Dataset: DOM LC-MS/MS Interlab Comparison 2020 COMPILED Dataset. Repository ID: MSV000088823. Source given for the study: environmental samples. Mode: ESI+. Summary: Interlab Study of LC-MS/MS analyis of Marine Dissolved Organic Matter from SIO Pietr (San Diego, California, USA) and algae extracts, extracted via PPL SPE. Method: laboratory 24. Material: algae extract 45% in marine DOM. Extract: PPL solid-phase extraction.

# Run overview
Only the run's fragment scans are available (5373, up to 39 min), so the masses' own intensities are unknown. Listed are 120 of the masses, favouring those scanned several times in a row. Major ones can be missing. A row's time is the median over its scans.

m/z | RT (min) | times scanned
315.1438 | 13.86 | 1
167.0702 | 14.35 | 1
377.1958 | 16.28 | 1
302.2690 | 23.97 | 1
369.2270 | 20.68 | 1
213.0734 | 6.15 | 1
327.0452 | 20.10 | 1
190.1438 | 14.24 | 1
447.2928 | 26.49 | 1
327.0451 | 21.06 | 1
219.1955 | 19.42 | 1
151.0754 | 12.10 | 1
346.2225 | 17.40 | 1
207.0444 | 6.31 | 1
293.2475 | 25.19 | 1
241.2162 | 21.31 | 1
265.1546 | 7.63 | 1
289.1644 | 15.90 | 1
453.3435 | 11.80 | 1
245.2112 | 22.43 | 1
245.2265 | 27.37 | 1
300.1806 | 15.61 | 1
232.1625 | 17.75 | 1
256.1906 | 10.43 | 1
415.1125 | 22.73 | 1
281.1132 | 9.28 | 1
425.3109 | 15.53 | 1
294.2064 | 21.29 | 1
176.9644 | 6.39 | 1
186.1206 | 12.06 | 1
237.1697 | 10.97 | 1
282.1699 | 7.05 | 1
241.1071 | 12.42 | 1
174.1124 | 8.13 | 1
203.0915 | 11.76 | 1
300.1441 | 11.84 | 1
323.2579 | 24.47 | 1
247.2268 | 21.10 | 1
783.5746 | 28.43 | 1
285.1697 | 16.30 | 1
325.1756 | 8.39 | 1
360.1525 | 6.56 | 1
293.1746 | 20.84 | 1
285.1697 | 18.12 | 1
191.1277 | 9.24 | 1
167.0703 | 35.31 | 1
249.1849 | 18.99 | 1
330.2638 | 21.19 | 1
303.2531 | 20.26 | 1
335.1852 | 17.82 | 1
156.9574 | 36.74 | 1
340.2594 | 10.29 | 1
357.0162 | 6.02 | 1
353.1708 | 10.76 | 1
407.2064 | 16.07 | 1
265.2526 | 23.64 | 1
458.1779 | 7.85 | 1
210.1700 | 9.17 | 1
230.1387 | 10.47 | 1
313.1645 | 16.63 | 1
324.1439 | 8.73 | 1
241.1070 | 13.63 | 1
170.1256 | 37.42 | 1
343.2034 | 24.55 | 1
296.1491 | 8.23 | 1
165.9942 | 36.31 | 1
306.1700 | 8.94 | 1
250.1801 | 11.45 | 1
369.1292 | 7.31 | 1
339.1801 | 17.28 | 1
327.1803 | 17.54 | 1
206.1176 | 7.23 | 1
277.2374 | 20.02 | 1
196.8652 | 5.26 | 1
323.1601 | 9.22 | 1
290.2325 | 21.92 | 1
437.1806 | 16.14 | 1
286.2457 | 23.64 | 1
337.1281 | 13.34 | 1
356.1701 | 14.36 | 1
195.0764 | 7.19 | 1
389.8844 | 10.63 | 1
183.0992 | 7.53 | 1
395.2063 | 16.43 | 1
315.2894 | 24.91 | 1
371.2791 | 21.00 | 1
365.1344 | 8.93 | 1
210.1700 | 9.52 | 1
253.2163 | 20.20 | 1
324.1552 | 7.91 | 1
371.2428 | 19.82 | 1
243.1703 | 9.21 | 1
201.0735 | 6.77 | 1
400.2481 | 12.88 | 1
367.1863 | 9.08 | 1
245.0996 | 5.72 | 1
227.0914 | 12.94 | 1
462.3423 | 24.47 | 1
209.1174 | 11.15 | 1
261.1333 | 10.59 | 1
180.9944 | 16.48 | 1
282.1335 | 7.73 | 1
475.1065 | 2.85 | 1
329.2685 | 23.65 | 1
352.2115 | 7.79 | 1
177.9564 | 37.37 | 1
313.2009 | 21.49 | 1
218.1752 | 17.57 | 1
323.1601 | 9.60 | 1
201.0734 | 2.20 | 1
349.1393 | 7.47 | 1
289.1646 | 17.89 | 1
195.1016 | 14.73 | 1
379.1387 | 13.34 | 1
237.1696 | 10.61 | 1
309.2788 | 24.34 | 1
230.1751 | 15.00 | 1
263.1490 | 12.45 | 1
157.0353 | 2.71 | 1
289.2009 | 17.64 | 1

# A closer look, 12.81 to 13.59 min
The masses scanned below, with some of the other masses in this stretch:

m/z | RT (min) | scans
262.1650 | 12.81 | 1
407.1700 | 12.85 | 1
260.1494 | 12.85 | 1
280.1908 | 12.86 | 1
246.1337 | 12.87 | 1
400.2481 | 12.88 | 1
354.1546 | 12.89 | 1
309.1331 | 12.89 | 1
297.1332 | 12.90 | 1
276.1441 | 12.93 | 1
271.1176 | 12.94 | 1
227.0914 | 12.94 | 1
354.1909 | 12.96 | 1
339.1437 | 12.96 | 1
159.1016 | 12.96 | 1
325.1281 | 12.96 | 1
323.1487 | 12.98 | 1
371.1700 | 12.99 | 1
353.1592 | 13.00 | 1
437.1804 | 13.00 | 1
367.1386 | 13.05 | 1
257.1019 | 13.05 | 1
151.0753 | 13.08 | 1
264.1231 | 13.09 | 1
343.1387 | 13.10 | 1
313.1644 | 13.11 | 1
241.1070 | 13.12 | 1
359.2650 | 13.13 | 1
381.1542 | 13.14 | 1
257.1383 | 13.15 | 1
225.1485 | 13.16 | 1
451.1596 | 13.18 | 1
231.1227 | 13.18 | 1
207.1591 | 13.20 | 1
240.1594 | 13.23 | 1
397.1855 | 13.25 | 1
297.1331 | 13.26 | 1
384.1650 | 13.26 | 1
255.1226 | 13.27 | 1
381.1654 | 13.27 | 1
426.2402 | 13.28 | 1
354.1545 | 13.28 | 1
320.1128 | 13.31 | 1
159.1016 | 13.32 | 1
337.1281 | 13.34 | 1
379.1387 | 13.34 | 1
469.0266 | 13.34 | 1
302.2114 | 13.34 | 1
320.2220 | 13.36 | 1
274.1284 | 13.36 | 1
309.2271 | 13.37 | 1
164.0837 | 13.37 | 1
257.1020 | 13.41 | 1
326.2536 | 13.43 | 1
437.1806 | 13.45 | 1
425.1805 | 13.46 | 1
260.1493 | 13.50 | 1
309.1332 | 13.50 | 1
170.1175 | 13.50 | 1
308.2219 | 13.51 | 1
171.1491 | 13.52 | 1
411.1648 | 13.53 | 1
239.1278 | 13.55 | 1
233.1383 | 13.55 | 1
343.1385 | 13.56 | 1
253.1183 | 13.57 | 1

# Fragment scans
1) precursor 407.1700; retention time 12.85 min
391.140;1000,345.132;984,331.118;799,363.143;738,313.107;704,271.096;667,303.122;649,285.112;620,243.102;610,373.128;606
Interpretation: Ion C21H27O8+, likely [M+H]+ of C21H26O8; structure open.
Assigned peaks:
- 243.102: C15H15O3+
- 271.096: C16H15O4+
- 285.112: C17H17O4+
- 313.107: C18H17O5+
- 331.118: C18H19O6+ loss of C3H8O2
- 373.128: C20H21O7+
- 391.140: C20H23O8+ loss of CH4

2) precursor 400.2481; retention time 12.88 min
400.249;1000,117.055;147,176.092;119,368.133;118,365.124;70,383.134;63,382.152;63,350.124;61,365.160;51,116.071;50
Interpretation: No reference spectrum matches. No confident formula. By mass alone: 117.055 C5H9O3+, 116.071 C5H10NO2+.

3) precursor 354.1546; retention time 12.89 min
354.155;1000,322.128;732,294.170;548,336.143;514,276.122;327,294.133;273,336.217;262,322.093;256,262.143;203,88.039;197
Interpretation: Ion C17H24NO7+, likely [M+H]+ of C17H23NO7; structure open.
Assigned peaks:
- 88.039: C3H6NO2+
- 294.133: C15H20NO5+ loss of C2H4O2
- 322.128: C16H20NO6+ loss of CH4O
- 354.155: C17H24NO7+ precursor

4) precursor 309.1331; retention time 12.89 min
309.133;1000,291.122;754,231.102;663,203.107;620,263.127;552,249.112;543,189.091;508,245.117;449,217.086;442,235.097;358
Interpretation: Ion C16H21O6+, likely [M+H]+ of C16H20O6; structure open.
Assigned peaks:
- 189.091: C12H13O2+
- 203.107: C13H15O2+
- 217.086: C13H13O3+ loss of C3H8O3
- 231.102: C14H15O3+ loss of C2H6O3
- 235.097: C13H15O4+ loss of C3H6O2
- 245.117: C15H17O3+ loss of CH2O2 + H2O
- 249.112: C14H17O4+ loss of C2H4O2
- 263.127: C15H19O4+ loss of CH2O2
- 309.133: C16H21O6+ precursor

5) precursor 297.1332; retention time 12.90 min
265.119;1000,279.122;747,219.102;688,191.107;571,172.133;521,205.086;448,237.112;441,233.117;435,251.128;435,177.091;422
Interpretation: Ion C15H21O6+, likely [M+H]+ of C15H20O6; structure open.
Assigned peaks:
- 177.091: C11H13O2+
- 191.107: C12H15O2+
- 205.086: C12H13O3+ loss of C3H8O3
- 219.102: C13H15O3+ loss of C2H6O3
- 233.117: C14H17O3+ loss of CH2O2 + H2O
- 237.112: C13H17O4+ loss of C2H4O2
- 251.128: C14H19O4+ loss of CH2O2
- 279.122: C15H19O5+ loss of H2O

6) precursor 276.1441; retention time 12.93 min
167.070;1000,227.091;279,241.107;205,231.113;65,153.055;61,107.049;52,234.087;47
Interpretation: Ion C12H22NO6+, likely [M+NH4]+ of C12H18O6; structure open.
Assigned peaks:
- 107.049: C7H7O+
- 167.070: C9H11O3+
- 227.091: C11H15O5+
- 241.107: C12H17O5+ loss of H2O + NH3

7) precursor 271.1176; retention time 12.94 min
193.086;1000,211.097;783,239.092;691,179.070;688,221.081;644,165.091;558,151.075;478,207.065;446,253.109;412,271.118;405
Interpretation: The ion is C13H19O6+.
Assigned peaks:
- 151.075: C9H11O2+
- 165.091: C10H13O2+
- 179.070: C10H11O3+ loss of C3H8O3
- 193.086: C11H13O3+ loss of C2H6O3
- 207.065: C11H11O4+
- 211.097: C11H15O4+ loss of C2H4O2
- 221.081: C12H13O4+
- 239.092: C12H15O5+ loss of CH4O
- 271.118: C13H19O6+ precursor

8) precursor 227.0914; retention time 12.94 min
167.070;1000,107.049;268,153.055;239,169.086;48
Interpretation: The ion is C11H15O5+.
Assigned peaks:
- 107.049: C7H7O+
- 153.055: C8H9O3+ loss of C3H6O2
- 167.070: C9H11O3+ loss of C2H4O2
- 169.086: C9H13O3+ loss of C2H2O2

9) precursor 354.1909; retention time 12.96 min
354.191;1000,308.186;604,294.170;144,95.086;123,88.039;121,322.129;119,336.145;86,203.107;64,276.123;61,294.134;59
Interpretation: Ion C18H28NO6+, likely [M+H]+ of C18H27NO6; structure open. Class: Carboxylic acids and derivatives.
Assigned peaks:
- 88.039: C3H6NO2+
- 95.086: C7H11+
- 203.107: C13H15O2+
- 276.123: C15H18NO4+
- 294.134: C15H20NO5+ loss of C3H8O
- 294.170: C16H24NO4+ loss of C2H4O2
- 308.186: C17H26NO4+ loss of CH2O2
- 354.191: C18H28NO6+ precursor

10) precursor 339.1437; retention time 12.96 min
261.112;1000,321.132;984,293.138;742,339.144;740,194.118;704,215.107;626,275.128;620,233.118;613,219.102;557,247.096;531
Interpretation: Ion C17H23O7+, likely [M+H]+ of C17H22O7; structure open.
Assigned peaks:
- 215.107: C14H15O2+
- 219.102: C13H15O3+
- 233.118: C14H17O3+
- 247.096: C14H15O4+ loss of C3H8O3
- 261.112: C15H17O4+ loss of C2H6O3
- 275.128: C16H19O4+ loss of CH2O2 + H2O
- 293.138: C16H21O5+ loss of CH2O2
- 339.144: C17H23O7+ precursor

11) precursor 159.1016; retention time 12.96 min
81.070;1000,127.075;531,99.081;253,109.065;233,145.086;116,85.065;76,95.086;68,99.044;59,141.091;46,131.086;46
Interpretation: Ion C8H15O3+, likely [M+H]+ of C8H14O3; structure open.
Assigned peaks:
- 81.070: C6H9+ loss of C2H6O3
- 85.065: C5H9O+ loss of C3H6O2
- 95.086: C7H11+ loss of CH2O2 + H2O
- 99.044: C5H7O2+ loss of C3H8O
- 99.081: C6H11O+ loss of C2H4O2
- 109.065: C7H9O+
- 127.075: C7H11O2+ loss of CH4O
- 141.091: C8H13O2+ loss of H2O
- 145.086: C7H13O3+ loss of CH2

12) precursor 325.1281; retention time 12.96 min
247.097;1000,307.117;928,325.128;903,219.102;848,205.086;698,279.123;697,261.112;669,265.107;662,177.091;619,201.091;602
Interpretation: The ion is C16H21O7+.
Assigned peaks:
- 177.091: C11H13O2+
- 201.091: C13H13O2+
- 205.086: C12H13O3+
- 219.102: C13H15O3+
- 247.097: C14H15O4+ loss of C2H6O3
- 261.112: C15H17O4+ loss of CH2O2 + H2O
- 265.107: C14H17O5+ loss of C2H4O2
- 279.123: C15H19O5+ loss of CH2O2
- 307.117: C16H19O6+ loss of H2O
- 325.128: C16H21O7+ precursor

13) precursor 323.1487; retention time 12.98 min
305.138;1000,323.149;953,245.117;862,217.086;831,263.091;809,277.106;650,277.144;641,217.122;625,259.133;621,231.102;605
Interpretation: Ion C17H23O6+, likely [M+H]+ of C17H22O6; structure open.
Assigned peaks:
- 217.086: C13H13O3+
- 217.122: C14H17O2+
- 231.102: C14H15O3+ loss of C3H8O3
- 245.117: C15H17O3+ loss of C2H6O3
- 259.133: C16H19O3+ loss of CH2O2 + H2O
- 263.091: C14H15O5+ loss of C3H8O
- 277.106: C15H17O5+ loss of C2H6O
- 277.144: C16H21O4+ loss of CH2O2
- 323.149: C17H23O6+ precursor

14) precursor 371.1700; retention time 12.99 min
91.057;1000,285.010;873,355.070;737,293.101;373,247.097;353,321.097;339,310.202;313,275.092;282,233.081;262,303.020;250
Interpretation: The ion is C18H27O8+. This ion alone may not settle the call.

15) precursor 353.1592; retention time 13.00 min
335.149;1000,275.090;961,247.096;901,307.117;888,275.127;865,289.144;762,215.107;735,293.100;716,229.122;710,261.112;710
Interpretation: Ion C18H25O7+, likely [M+H]+ of C18H24O7; structure open.
Assigned peaks:
- 215.107: C14H15O2+
- 229.122: C15H17O2+
- 247.096: C14H15O4+
- 261.112: C15H17O4+ loss of C3H8O3
- 275.127: C16H19O4+ loss of C2H6O3
- 289.144: C17H21O4+ loss of CH2O2 + H2O
- 335.149: C18H23O6+ loss of H2O

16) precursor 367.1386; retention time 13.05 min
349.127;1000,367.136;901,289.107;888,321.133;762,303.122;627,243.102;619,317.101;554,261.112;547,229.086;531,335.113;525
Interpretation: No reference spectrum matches. No confident formula. Mass differences fit H2O to 349.127, CH4O to 335.113, CH2O2 to 321.133, CH2O2 + H2O to 303.122.

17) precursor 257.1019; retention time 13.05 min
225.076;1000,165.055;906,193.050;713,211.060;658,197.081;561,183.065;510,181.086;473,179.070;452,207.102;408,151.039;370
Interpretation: Ion C12H17O6+, likely [M+H]+ of C12H16O6; structure open.
Assigned peaks:
- 151.039: C8H7O3+
- 165.055: C9H9O3+ loss of C3H8O3
- 179.070: C10H11O3+ loss of C2H6O3
- 181.086: C10H13O3+ loss of C2H4O3
- 183.065: C9H11O4+ loss of C3H6O2
- 193.050: C10H9O4+
- 197.081: C10H13O4+ loss of C2H4O2
- 211.060: C10H11O5+ loss of C2H6O
- 225.076: C11H13O5+ loss of CH4O

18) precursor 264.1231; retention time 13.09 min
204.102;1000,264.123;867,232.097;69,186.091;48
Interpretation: The ion is C14H18NO4+.
Assigned peaks:
- 186.091: C12H12NO+ loss of C2H6O3
- 204.102: C12H14NO2+ loss of C2H4O2
- 232.097: C13H14NO3+ loss of CH4O
- 264.123: C14H18NO4+ precursor

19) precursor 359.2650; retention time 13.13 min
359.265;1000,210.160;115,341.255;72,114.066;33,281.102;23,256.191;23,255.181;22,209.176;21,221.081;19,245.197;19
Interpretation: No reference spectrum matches. Ranked ion formulas (unconfirmed): C17H35N4O4+, score 0.86. Top candidate: [M+H]+ of C17H34N4O4. Under C17H35N4O4+: peaks explained: 341.255 C17H33N4O3+, 256.191 C14H26NO3+, 255.181 C12H23N4O2+, 245.197 C11H25N4O2+, 210.160 C11H20N3O+, 209.176 C11H21N4+, 114.066 C4H8N3O+. Mass differences fit H2O to 341.255.

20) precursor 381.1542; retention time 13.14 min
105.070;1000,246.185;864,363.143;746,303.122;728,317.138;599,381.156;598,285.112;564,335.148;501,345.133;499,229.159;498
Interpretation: Ion C19H25O8+, likely [M+H]+ of C19H24O8; structure open.
Assigned peaks:
- 105.070: C8H9+
- 229.159: C16H21O+
- 285.112: C17H17O4+
- 303.122: C17H19O5+ loss of C2H6O3
- 317.138: C18H21O5+ loss of CH2O2 + H2O
- 345.133: C19H21O6+ loss of 2 H2O
- 381.156: C19H25O8+ precursor

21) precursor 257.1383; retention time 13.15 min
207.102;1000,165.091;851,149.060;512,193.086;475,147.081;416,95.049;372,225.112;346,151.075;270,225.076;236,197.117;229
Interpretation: Ion C13H21O5+, likely [M+H]+ of C13H20O5; structure open.
Assigned peaks:
- 95.049: C6H7O+
- 147.081: C10H11O+
- 151.075: C9H11O2+
- 165.091: C10H13O2+ loss of C3H8O3
- 193.086: C11H13O3+
- 197.117: C11H17O3+ loss of C2H4O2
- 207.102: C12H15O3+
- 225.112: C12H17O4+ loss of CH4O

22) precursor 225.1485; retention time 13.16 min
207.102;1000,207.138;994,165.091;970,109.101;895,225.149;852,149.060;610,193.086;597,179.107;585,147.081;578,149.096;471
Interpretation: Ion C13H21O3+, likely [M+H]+ of C13H20O3; structure open.
Assigned peaks:
- 109.101: C8H13+
- 147.081: C10H11O+
- 149.096: C10H13O+ loss of C3H8O2
- 165.091: C10H13O2+ loss of C3H8O
- 179.107: C11H15O2+ loss of C2H6O
- 207.138: C13H19O2+ loss of H2O
- 225.149: C13H21O3+ precursor

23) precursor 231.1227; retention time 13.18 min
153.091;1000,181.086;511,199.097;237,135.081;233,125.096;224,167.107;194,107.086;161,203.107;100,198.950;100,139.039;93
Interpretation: Ion C11H19O5+, likely [M+H]+ of C11H18O5; structure open.
Assigned peaks:
- 107.086: C8H11+
- 125.096: C8H13O+
- 135.081: C9H11O+
- 153.091: C9H13O2+ loss of C2H6O3
- 167.107: C10H15O2+ loss of CH2O2 + H2O
- 181.086: C10H13O3+
- 199.097: C10H15O4+ loss of CH4O

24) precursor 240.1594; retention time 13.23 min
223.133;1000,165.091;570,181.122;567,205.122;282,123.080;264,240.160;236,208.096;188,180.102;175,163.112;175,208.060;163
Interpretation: The ion is C13H22NO3+.
Assigned peaks:
- 123.080: C8H11O+
- 163.112: C11H15O+ loss of C2H7NO2
- 165.091: C10H13O2+ loss of C3H9NO
- 180.102: C10H14NO2+ loss of C3H8O
- 181.122: C11H17O2+ loss of C2H5NO
- 205.122: C13H17O2+ loss of H2O + NH3
- 223.133: C13H19O3+ loss of NH3
- 240.160: C13H22NO3+ precursor

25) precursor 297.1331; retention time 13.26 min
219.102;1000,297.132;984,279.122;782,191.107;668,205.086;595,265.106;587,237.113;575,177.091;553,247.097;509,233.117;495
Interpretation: Ion C15H21O6+; neutral C15H20O6, RDBE 6; structure open.
Assigned peaks:
- 177.091: C11H13O2+
- 191.107: C12H15O2+
- 205.086: C12H13O3+ loss of C3H8O3
- 219.102: C13H15O3+ loss of C2H6O3
- 233.117: C14H17O3+ loss of CH2O2 + H2O
- 237.113: C13H17O4+ loss of C2H4O2
- 247.097: C14H15O4+
- 279.122: C15H19O5+ loss of H2O
- 297.132: C15H21O6+ precursor

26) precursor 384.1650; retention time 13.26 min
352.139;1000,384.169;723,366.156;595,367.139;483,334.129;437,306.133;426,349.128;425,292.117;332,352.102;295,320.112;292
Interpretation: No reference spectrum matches. No confident formula. Mass differences fit NH3 to 367.139, CH4O to 352.139, H2O + NH3 to 349.128.

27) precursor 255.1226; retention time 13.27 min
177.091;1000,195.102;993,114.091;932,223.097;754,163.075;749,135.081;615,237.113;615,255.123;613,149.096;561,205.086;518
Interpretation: Ion C13H19O5+, likely [M+H]+ of C13H18O5; structure open.
Assigned peaks:
- 135.081: C9H11O+
- 149.096: C10H13O+
- 163.075: C10H11O2+ loss of C3H8O3
- 177.091: C11H13O2+ loss of C2H6O3
- 195.102: C11H15O3+ loss of C2H4O2
- 205.086: C12H13O3+
- 223.097: C12H15O4+ loss of CH4O
- 237.113: C13H17O4+ loss of H2O
- 255.123: C13H19O5+ precursor

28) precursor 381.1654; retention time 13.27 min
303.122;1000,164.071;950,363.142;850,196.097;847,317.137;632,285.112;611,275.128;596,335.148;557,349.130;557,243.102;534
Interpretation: Reads as calcium adduct ion (CaC12H32NO8Na+).

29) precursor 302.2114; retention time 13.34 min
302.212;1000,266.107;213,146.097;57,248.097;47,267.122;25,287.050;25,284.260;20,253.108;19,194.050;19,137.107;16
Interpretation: Best ion formula, uncertain: C19H28NO2+. This ion alone may not settle the call.

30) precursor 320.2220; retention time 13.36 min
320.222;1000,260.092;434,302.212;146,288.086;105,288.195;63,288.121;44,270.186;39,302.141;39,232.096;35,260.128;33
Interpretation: Ion C19H30NO3+, likely [M+H]+ of C19H29NO3; structure open.

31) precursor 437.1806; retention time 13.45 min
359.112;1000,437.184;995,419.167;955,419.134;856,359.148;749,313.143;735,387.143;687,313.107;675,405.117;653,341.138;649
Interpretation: The ion is C22H29O9+. A better scan would help confirm this.

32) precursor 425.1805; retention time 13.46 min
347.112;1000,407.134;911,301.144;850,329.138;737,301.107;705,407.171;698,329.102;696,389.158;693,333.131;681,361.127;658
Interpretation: Ion C21H29O9+, likely [M+H]+ of C21H28O9; structure open.
Assigned peaks:
- 301.144: C18H21O4+
- 329.102: C18H17O6+
- 329.138: C19H21O5+
- 347.112: C18H19O7+
- 407.171: C21H27O8+ loss of H2O

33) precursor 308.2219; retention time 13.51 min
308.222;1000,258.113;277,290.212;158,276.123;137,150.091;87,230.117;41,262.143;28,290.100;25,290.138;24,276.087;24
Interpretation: Ion C18H30NO3+, likely [M+H]+ of C18H29NO3; structure open.

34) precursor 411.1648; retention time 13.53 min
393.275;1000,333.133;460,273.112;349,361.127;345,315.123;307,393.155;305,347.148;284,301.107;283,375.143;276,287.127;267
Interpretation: Ion C20H27O9+, likely [M+H]+ of C20H26O9; structure open.
Assigned peaks:
- 273.112: C16H17O4+
- 287.127: C17H19O4+
- 301.107: C17H17O5+
- 315.123: C18H19O5+
- 347.148: C19H23O6+ loss of CH2O2 + H2O
- 361.127: C19H21O7+
- 375.143: C20H23O7+ loss of 2 H2O
- 393.155: C20H25O8+ loss of H2O

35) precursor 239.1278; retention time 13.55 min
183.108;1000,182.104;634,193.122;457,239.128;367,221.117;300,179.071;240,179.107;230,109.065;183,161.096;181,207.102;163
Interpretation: Ion C13H19O4+, likely [M+H]+ of C13H18O4; structure open.
Assigned peaks:
- 109.065: C7H9O+
- 161.096: C11H13O+ loss of C2H6O3
- 179.071: C10H11O3+ loss of C3H8O
- 179.107: C11H15O2+ loss of C2H4O2
- 193.122: C12H17O2+ loss of CH2O2
- 207.102: C12H15O3+ loss of CH4O
- 221.117: C13H17O3+ loss of H2O
- 239.128: C13H19O4+ precursor

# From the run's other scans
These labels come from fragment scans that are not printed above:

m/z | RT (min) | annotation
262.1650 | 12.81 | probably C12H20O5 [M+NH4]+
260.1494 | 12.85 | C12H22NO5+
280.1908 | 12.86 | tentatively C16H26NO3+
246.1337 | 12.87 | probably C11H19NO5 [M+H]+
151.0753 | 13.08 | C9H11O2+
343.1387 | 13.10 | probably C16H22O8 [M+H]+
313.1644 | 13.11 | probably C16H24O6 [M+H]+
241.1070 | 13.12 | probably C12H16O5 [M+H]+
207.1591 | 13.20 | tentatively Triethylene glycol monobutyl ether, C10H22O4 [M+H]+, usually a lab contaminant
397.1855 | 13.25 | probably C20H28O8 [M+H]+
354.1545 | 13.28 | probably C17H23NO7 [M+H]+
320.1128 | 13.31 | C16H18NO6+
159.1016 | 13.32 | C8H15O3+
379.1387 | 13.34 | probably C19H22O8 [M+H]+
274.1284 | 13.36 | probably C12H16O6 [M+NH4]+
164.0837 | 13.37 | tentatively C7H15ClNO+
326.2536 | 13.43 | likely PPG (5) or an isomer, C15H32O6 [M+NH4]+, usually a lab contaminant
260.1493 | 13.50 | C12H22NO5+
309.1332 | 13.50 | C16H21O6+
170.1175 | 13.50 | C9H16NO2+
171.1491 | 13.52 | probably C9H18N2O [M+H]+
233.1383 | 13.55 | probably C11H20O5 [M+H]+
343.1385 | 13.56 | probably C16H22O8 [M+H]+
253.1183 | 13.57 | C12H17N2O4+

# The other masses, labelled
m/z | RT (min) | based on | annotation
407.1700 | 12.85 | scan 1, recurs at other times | probably C21H26O8 [M+H]+ (perhaps background, or a peak's tail)
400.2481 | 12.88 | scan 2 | unlabelled
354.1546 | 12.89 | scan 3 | probably C17H23NO7 [M+H]+
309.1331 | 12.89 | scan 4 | probably C16H20O6 [M+H]+
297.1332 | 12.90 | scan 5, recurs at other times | probably C15H20O6 [M+H]+ (perhaps background, or a peak's tail)
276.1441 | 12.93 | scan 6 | probably C12H18O6 [M+NH4]+
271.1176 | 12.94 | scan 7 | C13H19O6+
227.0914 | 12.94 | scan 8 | C11H15O5+
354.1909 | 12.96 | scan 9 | probably C18H27NO6 [M+H]+
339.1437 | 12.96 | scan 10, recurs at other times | probably C17H22O7 [M+H]+ (perhaps background, or a peak's tail)
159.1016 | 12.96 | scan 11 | probably C8H14O3 [M+H]+
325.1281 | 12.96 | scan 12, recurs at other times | C16H21O7+ (perhaps background, or a peak's tail)
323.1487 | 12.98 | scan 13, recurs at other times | probably C17H22O6 [M+H]+ (perhaps background, or a peak's tail)
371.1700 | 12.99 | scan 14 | probably C18H27O8+
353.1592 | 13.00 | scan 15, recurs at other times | probably C18H24O7 [M+H]+ (perhaps background, or a peak's tail)
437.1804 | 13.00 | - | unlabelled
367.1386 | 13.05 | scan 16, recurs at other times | unlabelled (perhaps background, or a peak's tail)
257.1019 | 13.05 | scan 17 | probably C12H16O6 [M+H]+
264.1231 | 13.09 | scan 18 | C14H18NO4+
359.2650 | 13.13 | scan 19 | unlabelled
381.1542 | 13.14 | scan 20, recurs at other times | probably C19H24O8 [M+H]+ (perhaps background, or a peak's tail)
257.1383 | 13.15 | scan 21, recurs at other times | probably C13H20O5 [M+H]+ (perhaps background, or a peak's tail)
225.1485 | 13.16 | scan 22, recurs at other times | probably C13H20O3 [M+H]+ (perhaps background, or a peak's tail)
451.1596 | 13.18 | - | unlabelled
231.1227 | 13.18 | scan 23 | probably C11H18O5 [M+H]+
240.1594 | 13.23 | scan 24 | C13H22NO3+
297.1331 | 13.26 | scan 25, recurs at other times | C15H21O6+ (perhaps background, or a peak's tail)
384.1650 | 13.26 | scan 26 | unlabelled
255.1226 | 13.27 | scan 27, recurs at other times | probably C13H18O5 [M+H]+ (perhaps background, or a peak's tail)
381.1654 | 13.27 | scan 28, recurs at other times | probably a calcium adduct ion (perhaps background, or a peak's tail)
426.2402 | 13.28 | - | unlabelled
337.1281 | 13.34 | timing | probably [M+H-NH3]+ of the molecule that gives 354.1545 (C17H23NO7)
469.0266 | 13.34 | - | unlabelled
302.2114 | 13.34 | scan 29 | tentatively C19H28NO2+
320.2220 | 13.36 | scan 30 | probably C19H29NO3 [M+H]+
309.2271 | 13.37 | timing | probably [M+H]+ of the molecule that gives 326.2536 (likely PPG (5) or an isomer), usually a lab contaminant
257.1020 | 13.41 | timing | probably [M+H]+ of the molecule that gives 274.1284 (C12H16O6)
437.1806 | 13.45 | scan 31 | probably C22H29O9+
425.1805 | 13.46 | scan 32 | probably C21H28O9 [M+H]+
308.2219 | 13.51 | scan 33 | probably C18H29NO3 [M+H]+
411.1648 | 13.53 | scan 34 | probably C20H26O9 [M+H]+
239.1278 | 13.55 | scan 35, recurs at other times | probably C13H18O4 [M+H]+ (perhaps background, or a peak's tail)

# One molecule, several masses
- At 13.28 min, 2 masses probably come from one molecule, C17H23NO7: 354.1545 [M+H]+ and 337.1281 [M+H-NH3]+.
- At 13.36 min, 2 masses probably come from one molecule, C12H16O6: 274.1284 [M+NH4]+ and 257.1020 [M+H]+.
- At 13.43 min, 2 masses probably come from one molecule, likely PPG (5) or an isomer (C15H32O6), usually a lab contaminant: 326.2536 [M+NH4]+ and 309.2271 [M+H]+.